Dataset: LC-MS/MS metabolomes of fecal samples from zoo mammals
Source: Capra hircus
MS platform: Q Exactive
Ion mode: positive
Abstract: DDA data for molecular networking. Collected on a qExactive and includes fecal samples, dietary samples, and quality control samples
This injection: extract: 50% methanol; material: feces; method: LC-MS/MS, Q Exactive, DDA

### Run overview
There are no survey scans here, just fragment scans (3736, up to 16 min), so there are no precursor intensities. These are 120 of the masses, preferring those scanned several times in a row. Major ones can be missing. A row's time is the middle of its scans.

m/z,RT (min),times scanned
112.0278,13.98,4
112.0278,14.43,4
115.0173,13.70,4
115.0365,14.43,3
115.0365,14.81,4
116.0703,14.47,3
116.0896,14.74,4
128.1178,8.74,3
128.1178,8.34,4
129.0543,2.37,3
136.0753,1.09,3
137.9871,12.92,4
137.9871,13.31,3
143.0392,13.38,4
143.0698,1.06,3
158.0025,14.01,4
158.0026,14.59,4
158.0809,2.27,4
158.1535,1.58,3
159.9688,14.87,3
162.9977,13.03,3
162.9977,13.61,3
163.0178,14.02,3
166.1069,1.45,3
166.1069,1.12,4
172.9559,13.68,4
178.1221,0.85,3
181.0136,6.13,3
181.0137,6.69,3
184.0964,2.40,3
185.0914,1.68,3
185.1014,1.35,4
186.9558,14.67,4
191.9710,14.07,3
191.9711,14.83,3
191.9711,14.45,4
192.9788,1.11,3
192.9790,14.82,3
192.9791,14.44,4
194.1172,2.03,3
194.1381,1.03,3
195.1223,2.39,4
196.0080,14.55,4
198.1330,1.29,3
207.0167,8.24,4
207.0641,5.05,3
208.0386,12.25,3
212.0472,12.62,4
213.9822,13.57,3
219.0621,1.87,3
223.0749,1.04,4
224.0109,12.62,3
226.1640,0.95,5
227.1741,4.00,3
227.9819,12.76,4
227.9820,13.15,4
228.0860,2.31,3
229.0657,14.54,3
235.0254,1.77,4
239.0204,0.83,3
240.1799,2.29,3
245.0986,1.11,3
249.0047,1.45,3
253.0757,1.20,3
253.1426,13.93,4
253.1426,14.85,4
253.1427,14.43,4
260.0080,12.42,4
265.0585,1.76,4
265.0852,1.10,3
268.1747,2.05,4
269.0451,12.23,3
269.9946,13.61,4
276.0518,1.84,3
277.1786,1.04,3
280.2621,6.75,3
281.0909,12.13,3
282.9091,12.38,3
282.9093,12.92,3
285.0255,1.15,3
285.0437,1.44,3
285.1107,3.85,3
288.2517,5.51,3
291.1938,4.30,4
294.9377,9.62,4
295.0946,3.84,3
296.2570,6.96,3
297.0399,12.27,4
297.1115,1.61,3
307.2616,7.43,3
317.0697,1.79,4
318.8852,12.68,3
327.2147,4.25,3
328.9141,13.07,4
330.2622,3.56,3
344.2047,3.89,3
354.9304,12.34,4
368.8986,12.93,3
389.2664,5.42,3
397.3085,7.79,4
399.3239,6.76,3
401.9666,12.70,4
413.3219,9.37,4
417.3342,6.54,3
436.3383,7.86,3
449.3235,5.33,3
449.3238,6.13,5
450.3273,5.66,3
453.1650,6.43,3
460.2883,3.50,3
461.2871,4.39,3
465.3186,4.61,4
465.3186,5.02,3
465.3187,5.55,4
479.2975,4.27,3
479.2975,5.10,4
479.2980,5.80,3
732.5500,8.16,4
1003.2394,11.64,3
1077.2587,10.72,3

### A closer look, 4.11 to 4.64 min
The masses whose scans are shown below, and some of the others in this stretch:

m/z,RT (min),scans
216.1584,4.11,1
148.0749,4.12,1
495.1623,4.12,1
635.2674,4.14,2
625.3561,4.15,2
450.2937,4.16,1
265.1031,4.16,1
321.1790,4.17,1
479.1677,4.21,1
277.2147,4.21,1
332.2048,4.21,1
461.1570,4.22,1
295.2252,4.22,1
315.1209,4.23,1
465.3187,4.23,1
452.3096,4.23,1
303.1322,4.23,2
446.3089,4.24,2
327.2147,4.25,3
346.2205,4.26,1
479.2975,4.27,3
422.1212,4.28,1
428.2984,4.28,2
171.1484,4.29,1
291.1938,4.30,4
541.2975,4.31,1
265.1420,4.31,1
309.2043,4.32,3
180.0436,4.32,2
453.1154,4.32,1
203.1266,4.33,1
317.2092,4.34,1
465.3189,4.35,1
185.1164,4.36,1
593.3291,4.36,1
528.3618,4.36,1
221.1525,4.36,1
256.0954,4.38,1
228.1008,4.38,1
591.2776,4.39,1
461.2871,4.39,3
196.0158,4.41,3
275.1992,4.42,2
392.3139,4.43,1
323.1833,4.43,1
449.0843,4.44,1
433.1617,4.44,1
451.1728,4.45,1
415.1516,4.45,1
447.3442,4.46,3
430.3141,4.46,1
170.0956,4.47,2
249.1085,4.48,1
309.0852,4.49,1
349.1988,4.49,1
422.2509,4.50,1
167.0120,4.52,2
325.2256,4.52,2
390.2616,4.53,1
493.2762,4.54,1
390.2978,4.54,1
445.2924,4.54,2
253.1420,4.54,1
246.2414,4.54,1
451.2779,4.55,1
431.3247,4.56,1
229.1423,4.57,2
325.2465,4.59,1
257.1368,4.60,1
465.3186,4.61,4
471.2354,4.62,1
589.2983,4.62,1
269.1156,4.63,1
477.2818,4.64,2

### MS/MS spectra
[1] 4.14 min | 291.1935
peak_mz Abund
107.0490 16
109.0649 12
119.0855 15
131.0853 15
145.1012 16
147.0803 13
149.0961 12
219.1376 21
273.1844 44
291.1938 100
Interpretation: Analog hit: FA 18:2;O3 | [M+H-2H2O]+ | delta -2.0157 | -H2. That gives C18H27O3+. Treat the relationship as a lead only.

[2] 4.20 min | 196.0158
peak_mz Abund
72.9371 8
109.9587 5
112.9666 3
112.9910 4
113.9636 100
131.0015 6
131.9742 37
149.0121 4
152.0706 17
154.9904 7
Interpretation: Likely iron adduct ion: FeC6H10N3O+. Confidence 0.86.

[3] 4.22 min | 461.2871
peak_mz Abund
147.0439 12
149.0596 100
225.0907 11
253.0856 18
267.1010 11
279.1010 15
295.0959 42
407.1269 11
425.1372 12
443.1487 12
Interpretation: Ion formula probably C27H41O6+. Confidence 0.76.

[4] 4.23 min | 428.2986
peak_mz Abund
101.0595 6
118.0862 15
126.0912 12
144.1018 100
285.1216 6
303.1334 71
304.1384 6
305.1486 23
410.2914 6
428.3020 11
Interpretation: Ion formula probably C23H42NO6+. Confidence 0.88.

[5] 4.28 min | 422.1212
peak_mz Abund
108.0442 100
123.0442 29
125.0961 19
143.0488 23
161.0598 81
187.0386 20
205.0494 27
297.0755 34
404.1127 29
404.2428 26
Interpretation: Neutral losses: H2O to 404.1127. Low-mass fragments fit 125.0961 C8H13O+, 123.0442 C7H7O2+, 108.0442 C6H6NO+. Tentative formulas, best first: C23H20NO7+, score 0.63; C15H24N3O9S+, score 0.22; C18H25NNaO7S+, score 0.13.

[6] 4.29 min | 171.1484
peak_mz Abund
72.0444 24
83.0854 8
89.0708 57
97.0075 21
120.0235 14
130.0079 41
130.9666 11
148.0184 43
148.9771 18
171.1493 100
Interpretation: Likely formula C9H18N2O ([M+H]+, ion C9H19N2O+).

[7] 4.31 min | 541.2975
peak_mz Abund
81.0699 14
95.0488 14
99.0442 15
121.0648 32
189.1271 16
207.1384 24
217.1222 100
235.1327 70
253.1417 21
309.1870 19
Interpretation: Ion formula probably C28H45O10+. Confidence 0.63.

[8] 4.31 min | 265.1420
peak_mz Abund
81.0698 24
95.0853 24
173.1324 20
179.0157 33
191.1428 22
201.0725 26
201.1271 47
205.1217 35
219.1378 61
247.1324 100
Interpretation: C15H20O4, [M+H]+: CC(C(=O)O)=C1CCC2(C)CCC(=O)C(C)C2C1=O or an isomer (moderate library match).

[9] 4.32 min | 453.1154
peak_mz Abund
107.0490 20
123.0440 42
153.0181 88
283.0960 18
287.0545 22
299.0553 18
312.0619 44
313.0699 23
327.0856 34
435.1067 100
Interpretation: Likely formula C24H20O9 ([M+H]+, ion C24H21O9+). Confidence 0.99.

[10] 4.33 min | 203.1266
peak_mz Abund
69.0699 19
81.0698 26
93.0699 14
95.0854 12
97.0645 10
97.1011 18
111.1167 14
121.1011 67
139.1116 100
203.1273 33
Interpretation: Level 2: Sebacic acid | C10H18O4 | [M+H]+ | C(CCCCCCC(=O)O)CC(=O)O Isomers are not excluded.

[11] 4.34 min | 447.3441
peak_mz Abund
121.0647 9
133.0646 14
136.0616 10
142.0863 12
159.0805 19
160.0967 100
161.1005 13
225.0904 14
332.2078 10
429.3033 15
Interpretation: Ion formula probably C28H47O4+. This scan alone may not settle the call. Much of the strong signal is not assigned to this ion.

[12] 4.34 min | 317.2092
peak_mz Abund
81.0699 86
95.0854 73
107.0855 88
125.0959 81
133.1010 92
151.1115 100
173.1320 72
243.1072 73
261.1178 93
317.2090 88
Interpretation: The ion is C20H29O3+. Confidence 1.00.
Ranked candidates for C20H28O3 [M+H]+:
- hydroxyretinoate, CC(C=CC1=C(C)C(O)CCC1(C)C)=CC=CC(C)=CC(=O)O 37%
- other 63%

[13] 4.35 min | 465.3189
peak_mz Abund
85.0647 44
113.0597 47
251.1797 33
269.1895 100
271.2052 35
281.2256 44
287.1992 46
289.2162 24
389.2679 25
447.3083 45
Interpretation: Ion formula probably C27H45O6+. Confidence 0.81.
Ranked candidates for C27H44O6 [M+H]+:
- atroviolacegenin, CC1C2C(CC3C4CC(O)C5CC(O)C(O)CC5(C)C4CCC32C)OC12CCC(CO)CO2 17%
- CC1COC2(OC3CC4C5CC(O)C6CC(O)CCC6(C)C5C(O)CC4(C)C3C2C)C(O)C1 6%
- other 77%

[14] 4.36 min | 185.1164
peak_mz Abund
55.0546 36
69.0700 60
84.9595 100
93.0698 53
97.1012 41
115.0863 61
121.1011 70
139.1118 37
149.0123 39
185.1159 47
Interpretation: Appears at about the same time as scan 10, and together they fit one molecule, C10H18O4, as [M+H]+ there and [M+H-H2O]+ here. That would make the ion C10H17O3+.
Ranked candidates for C10H18O4 [M+H-H2O]+:
- Sebacic acid, O=C(O)CCCCCCCCC(=O)O 35%
- other 65%

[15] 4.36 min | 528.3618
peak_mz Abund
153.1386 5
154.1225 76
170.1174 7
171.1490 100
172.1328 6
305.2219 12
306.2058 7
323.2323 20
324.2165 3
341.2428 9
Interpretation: Low-mass fragments fit 171.1490 C9H19N2O+, 170.1174 C9H16NO2+, 154.1225 C9H16NO+. Tentative formulas, best first: C27H50N3O7+, score 0.23.

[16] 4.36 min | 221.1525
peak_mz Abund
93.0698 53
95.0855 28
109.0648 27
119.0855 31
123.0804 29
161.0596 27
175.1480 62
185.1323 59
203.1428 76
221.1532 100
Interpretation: The ion is C14H21O2+. Confidence 1.00.

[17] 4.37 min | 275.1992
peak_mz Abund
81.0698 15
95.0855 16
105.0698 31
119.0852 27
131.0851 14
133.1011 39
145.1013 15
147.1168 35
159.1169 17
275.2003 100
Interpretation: The ion is C18H27O2+. Confidence 1.00. Likely class: Fatty Acyls.

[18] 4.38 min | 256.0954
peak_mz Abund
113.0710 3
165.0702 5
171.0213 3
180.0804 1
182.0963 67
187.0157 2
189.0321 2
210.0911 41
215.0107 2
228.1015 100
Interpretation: Likely formula C15H13NO3 ([M+H]+, ion C15H14NO3+). Confidence 0.80.
Ranked candidates for C15H13NO3 [M+H]+:
- O=Cc1ccc2n1C(Cc1ccccc1)C(=O)OC2 31%
- other 69%

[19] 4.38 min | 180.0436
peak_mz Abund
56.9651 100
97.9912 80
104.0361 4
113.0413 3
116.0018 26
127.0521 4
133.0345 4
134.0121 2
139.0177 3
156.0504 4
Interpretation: Likely calcium adduct ion: CaC6H10N3O+. Confidence 0.94.

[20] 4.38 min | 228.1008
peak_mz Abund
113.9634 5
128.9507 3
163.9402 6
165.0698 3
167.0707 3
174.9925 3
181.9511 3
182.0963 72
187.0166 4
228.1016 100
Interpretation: Neutral losses: CH2O2 to 182.0963. Ion formula probably C14H14NO2+. Confidence 0.65.

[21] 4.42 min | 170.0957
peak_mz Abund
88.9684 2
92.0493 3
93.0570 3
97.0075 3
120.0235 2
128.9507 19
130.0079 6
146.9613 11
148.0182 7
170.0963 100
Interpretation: Neutral losses: C6H6 to 92.0493. Ion formula probably C12H12N+.

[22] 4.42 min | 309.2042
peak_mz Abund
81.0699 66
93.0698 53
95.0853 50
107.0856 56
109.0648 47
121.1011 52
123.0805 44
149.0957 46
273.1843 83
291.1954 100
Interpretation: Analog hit: FA 18:2;O3 | [M+H-2H2O]+ | delta +15.9949 | +O. That gives C18H29O4+. The scaffold is a hypothesis.

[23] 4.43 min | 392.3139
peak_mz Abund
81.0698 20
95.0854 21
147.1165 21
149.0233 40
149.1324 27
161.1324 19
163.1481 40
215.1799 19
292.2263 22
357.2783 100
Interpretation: Neutral losses: H2O + NH3 to 357.2783. Likely formula C24H41NO3 ([M+H]+, ion C24H42NO3+). Confidence 0.75. Likely class: Steroids and steroid derivatives.
Ranked candidates for C24H41NO3 [M+H]+:
- CC(CCC(=O)O)C1CCC2C3C(O)CC4CC(N)CCC4(C)C3CCC12C 6%
- CC(CCC(=O)O)C1CCC2C3CCC4CC(N)CCC4(C)C3CC(O)C12C 6%
- other 88%

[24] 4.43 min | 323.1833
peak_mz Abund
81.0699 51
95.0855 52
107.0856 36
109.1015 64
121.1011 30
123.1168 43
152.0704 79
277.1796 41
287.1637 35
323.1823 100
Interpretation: Neutral losses: 2 H2O to 287.1637, CH2O2 to 277.1796. Low-mass fragments fit 123.1168 C9H15+, 109.1015 C8H13+, 107.0856 C8H11+, 95.0855 C7H11+, 81.0699 C6H9+.

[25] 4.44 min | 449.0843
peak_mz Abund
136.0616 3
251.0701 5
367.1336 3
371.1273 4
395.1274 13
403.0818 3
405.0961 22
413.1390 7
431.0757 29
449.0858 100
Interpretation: Neutral losses: H2O to 431.0757, CO2 to 405.0961. Likely formula C24H16O9 ([M+H]+, ion C24H17O9+). Confidence 0.76.

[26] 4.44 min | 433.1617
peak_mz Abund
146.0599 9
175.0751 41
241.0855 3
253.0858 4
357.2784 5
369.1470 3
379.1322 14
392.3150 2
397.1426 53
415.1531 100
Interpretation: Neutral losses: H2O to 415.1531, 2 H2O to 397.1426, 3 H2O to 379.1322. Ion formula probably C26H25O6+. This scan alone may not settle the call. Confidence 0.74.

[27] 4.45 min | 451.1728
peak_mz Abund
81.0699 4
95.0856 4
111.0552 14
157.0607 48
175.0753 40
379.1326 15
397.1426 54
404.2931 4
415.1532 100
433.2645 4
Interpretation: Neutral losses: 2 H2O to 415.1532, 3 H2O to 397.1426. Low-mass fragments fit 157.0607 C6H9N2O3+, 111.0552 C5H7N2O+. Tentative formulas, best first: C18H31N2O9S+, score 0.46.

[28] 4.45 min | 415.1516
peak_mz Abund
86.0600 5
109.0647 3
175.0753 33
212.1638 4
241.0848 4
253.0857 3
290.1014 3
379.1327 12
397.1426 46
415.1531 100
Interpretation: Neutral losses: H2O to 397.1426, 2 H2O to 379.1327. Ion formula probably C26H23O5+. Confidence 0.66.

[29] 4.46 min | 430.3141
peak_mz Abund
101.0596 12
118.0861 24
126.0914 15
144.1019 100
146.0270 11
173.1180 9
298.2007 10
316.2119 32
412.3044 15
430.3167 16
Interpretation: Neutral losses: H2O to 412.3044. Likely the lipid CAR 16:1;O2 (C23H43NO6, [M+H]+). This scan alone may not settle the call. Confidence 0.73.

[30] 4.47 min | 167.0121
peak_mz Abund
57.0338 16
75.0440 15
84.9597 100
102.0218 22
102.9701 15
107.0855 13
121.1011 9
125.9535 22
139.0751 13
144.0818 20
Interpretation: Likely calcium adduct ion: CaC5H7N2O2+. Confidence 0.60.

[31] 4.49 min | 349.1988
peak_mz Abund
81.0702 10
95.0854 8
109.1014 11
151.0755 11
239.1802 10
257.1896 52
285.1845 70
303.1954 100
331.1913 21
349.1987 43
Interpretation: Likely formula C20H28O5 ([M+H]+, ion C20H29O5+). Confidence 0.93.
Ranked candidates for C20H28O5 [M+H]+:
- Gibberellin A53, C=C1CC23CC1(O)CCC2C1(C)CCCC(C)(C(=O)O)C1C3C(=O)O 14%
- C=C1C(=O)OC23CCC4C(C)(C(=O)O)CCCC4(C)C2CCC1(O)C3 9%
- other 77%

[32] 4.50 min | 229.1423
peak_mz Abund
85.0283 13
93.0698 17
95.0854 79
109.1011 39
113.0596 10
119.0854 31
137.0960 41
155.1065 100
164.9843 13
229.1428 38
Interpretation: Likely formula C12H20O4 ([M+H]+, ion C12H21O4+). Confidence 0.94.

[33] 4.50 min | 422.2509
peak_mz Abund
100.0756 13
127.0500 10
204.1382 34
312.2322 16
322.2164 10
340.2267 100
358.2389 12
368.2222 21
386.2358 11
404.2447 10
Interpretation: Likely formula C23H35NO6 ([M+H]+, ion C23H36NO6+). Confidence 0.88.

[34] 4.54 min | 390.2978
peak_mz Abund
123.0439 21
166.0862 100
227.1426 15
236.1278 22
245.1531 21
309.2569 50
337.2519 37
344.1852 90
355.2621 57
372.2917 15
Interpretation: Neutral losses: H2O + NH3 to 355.2621. Ion formula probably C24H40NO3+. This ion alone may not settle the call. Confidence 0.64.

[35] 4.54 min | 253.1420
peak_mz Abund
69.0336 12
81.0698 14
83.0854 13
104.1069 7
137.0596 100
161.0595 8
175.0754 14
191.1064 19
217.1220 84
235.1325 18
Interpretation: Likely formula C14H20O4 ([M+H]+, ion C14H21O4+). Confidence 0.91.

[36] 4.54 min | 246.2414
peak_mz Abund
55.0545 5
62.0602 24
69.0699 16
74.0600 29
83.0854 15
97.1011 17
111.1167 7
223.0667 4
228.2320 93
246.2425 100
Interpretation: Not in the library, but it fragments like N-(10-hydroxy-10-methylundecyl)acetamide (CC(=O)NCCCCCCCCCC(C)(C)O) offset by +2.0157 = +H2. Ion C14H32NO2+, neutral C14H31NO2. The link is tentative.

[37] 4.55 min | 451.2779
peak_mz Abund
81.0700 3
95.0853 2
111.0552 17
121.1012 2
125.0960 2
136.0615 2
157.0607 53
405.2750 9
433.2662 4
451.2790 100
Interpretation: The ion is C24H39N2O6+. Confidence 0.97.

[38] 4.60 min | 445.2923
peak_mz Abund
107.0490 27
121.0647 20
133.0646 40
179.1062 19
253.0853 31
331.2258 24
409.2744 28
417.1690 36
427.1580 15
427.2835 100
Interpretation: The ion is C27H41O5+. Confidence 1.00.

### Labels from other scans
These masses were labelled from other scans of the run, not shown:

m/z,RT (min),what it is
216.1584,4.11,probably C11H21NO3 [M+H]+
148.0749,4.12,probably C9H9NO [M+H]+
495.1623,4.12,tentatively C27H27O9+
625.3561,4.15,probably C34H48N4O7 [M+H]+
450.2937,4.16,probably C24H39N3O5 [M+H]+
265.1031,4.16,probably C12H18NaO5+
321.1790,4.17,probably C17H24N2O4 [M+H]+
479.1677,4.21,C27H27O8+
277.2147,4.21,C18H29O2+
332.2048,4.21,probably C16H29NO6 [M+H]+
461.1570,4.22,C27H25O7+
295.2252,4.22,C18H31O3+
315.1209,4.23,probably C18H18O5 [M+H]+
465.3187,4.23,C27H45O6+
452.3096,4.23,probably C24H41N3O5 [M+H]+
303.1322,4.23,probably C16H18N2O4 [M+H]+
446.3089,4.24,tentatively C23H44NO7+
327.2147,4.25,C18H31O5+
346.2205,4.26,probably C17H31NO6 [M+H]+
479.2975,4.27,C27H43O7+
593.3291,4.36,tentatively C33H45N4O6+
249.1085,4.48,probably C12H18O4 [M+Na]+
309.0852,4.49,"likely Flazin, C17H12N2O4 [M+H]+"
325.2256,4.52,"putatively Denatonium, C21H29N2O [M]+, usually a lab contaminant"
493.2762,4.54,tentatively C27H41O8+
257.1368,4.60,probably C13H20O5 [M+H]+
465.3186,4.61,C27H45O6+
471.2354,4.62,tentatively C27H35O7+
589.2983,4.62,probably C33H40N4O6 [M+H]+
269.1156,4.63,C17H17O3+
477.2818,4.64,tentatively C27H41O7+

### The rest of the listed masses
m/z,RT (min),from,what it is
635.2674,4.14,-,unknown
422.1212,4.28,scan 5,unknown
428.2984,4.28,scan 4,tentatively C23H42NO6+
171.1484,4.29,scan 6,probably C9H18N2O [M+H]+
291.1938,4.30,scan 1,C18H27O3+
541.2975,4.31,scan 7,tentatively C28H45O10+
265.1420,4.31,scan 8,"tentatively CC(C(=O)O)=C1CCC2(C)CCC(=O)C(C)C2C1=O or an isomer, C15H20O4 [M+H]+"
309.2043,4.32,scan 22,C18H29O4+
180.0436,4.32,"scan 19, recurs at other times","probably a calcium adduct ion (perhaps background, or a peak's tail)"
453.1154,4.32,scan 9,probably C24H20O9 [M+H]+
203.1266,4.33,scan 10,"putatively Sebacic acid, C10H18O4 [M+H]+"
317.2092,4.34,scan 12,C20H29O3+
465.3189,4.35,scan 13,tentatively C27H45O6+
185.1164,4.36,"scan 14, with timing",probably [M+H-H2O]+ of the molecule that gives 203.1266 (putatively Sebacic acid)
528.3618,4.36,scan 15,unknown
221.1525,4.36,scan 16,C14H21O2+
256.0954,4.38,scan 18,probably C15H13NO3 [M+H]+
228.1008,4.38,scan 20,tentatively C14H14NO2+
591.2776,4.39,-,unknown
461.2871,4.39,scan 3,tentatively C27H41O6+
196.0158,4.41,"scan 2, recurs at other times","probably an iron adduct ion (perhaps background, or a peak's tail)"
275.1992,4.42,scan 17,C18H27O2+
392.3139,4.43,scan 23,probably C24H41NO3 [M+H]+
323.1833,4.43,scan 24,unknown
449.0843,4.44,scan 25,probably C24H16O9 [M+H]+
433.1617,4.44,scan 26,tentatively C26H25O6+
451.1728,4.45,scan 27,unknown
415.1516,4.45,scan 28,tentatively C26H23O5+
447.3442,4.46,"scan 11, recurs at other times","tentatively C28H47O4+ (the spectrum may be mixed) (perhaps background, or a peak's tail)"
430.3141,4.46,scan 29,"likely CAR 16:1;O2, C23H43NO6 [M+H]+"
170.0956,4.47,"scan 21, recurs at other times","tentatively C12H12N+ (perhaps background, or a peak's tail)"
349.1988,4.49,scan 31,probably C20H28O5 [M+H]+
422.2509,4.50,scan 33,probably C23H35NO6 [M+H]+
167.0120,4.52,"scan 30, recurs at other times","probably a calcium adduct ion (perhaps background, or a peak's tail)"
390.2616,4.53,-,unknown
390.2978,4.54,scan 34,tentatively C24H40NO3+
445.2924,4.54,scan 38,C27H41O5+
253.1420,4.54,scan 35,probably C14H20O4 [M+H]+
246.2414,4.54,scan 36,C14H32NO2+
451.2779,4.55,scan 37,C24H39N2O6+
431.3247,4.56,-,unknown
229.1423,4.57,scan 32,probably C12H20O4 [M+H]+
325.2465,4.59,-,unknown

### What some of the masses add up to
- At 4.33 min, 2 masses probably come from one molecule, putatively Sebacic acid (C10H18O4): 203.1266 [M+H]+ and 185.1164 [M+H-H2O]+.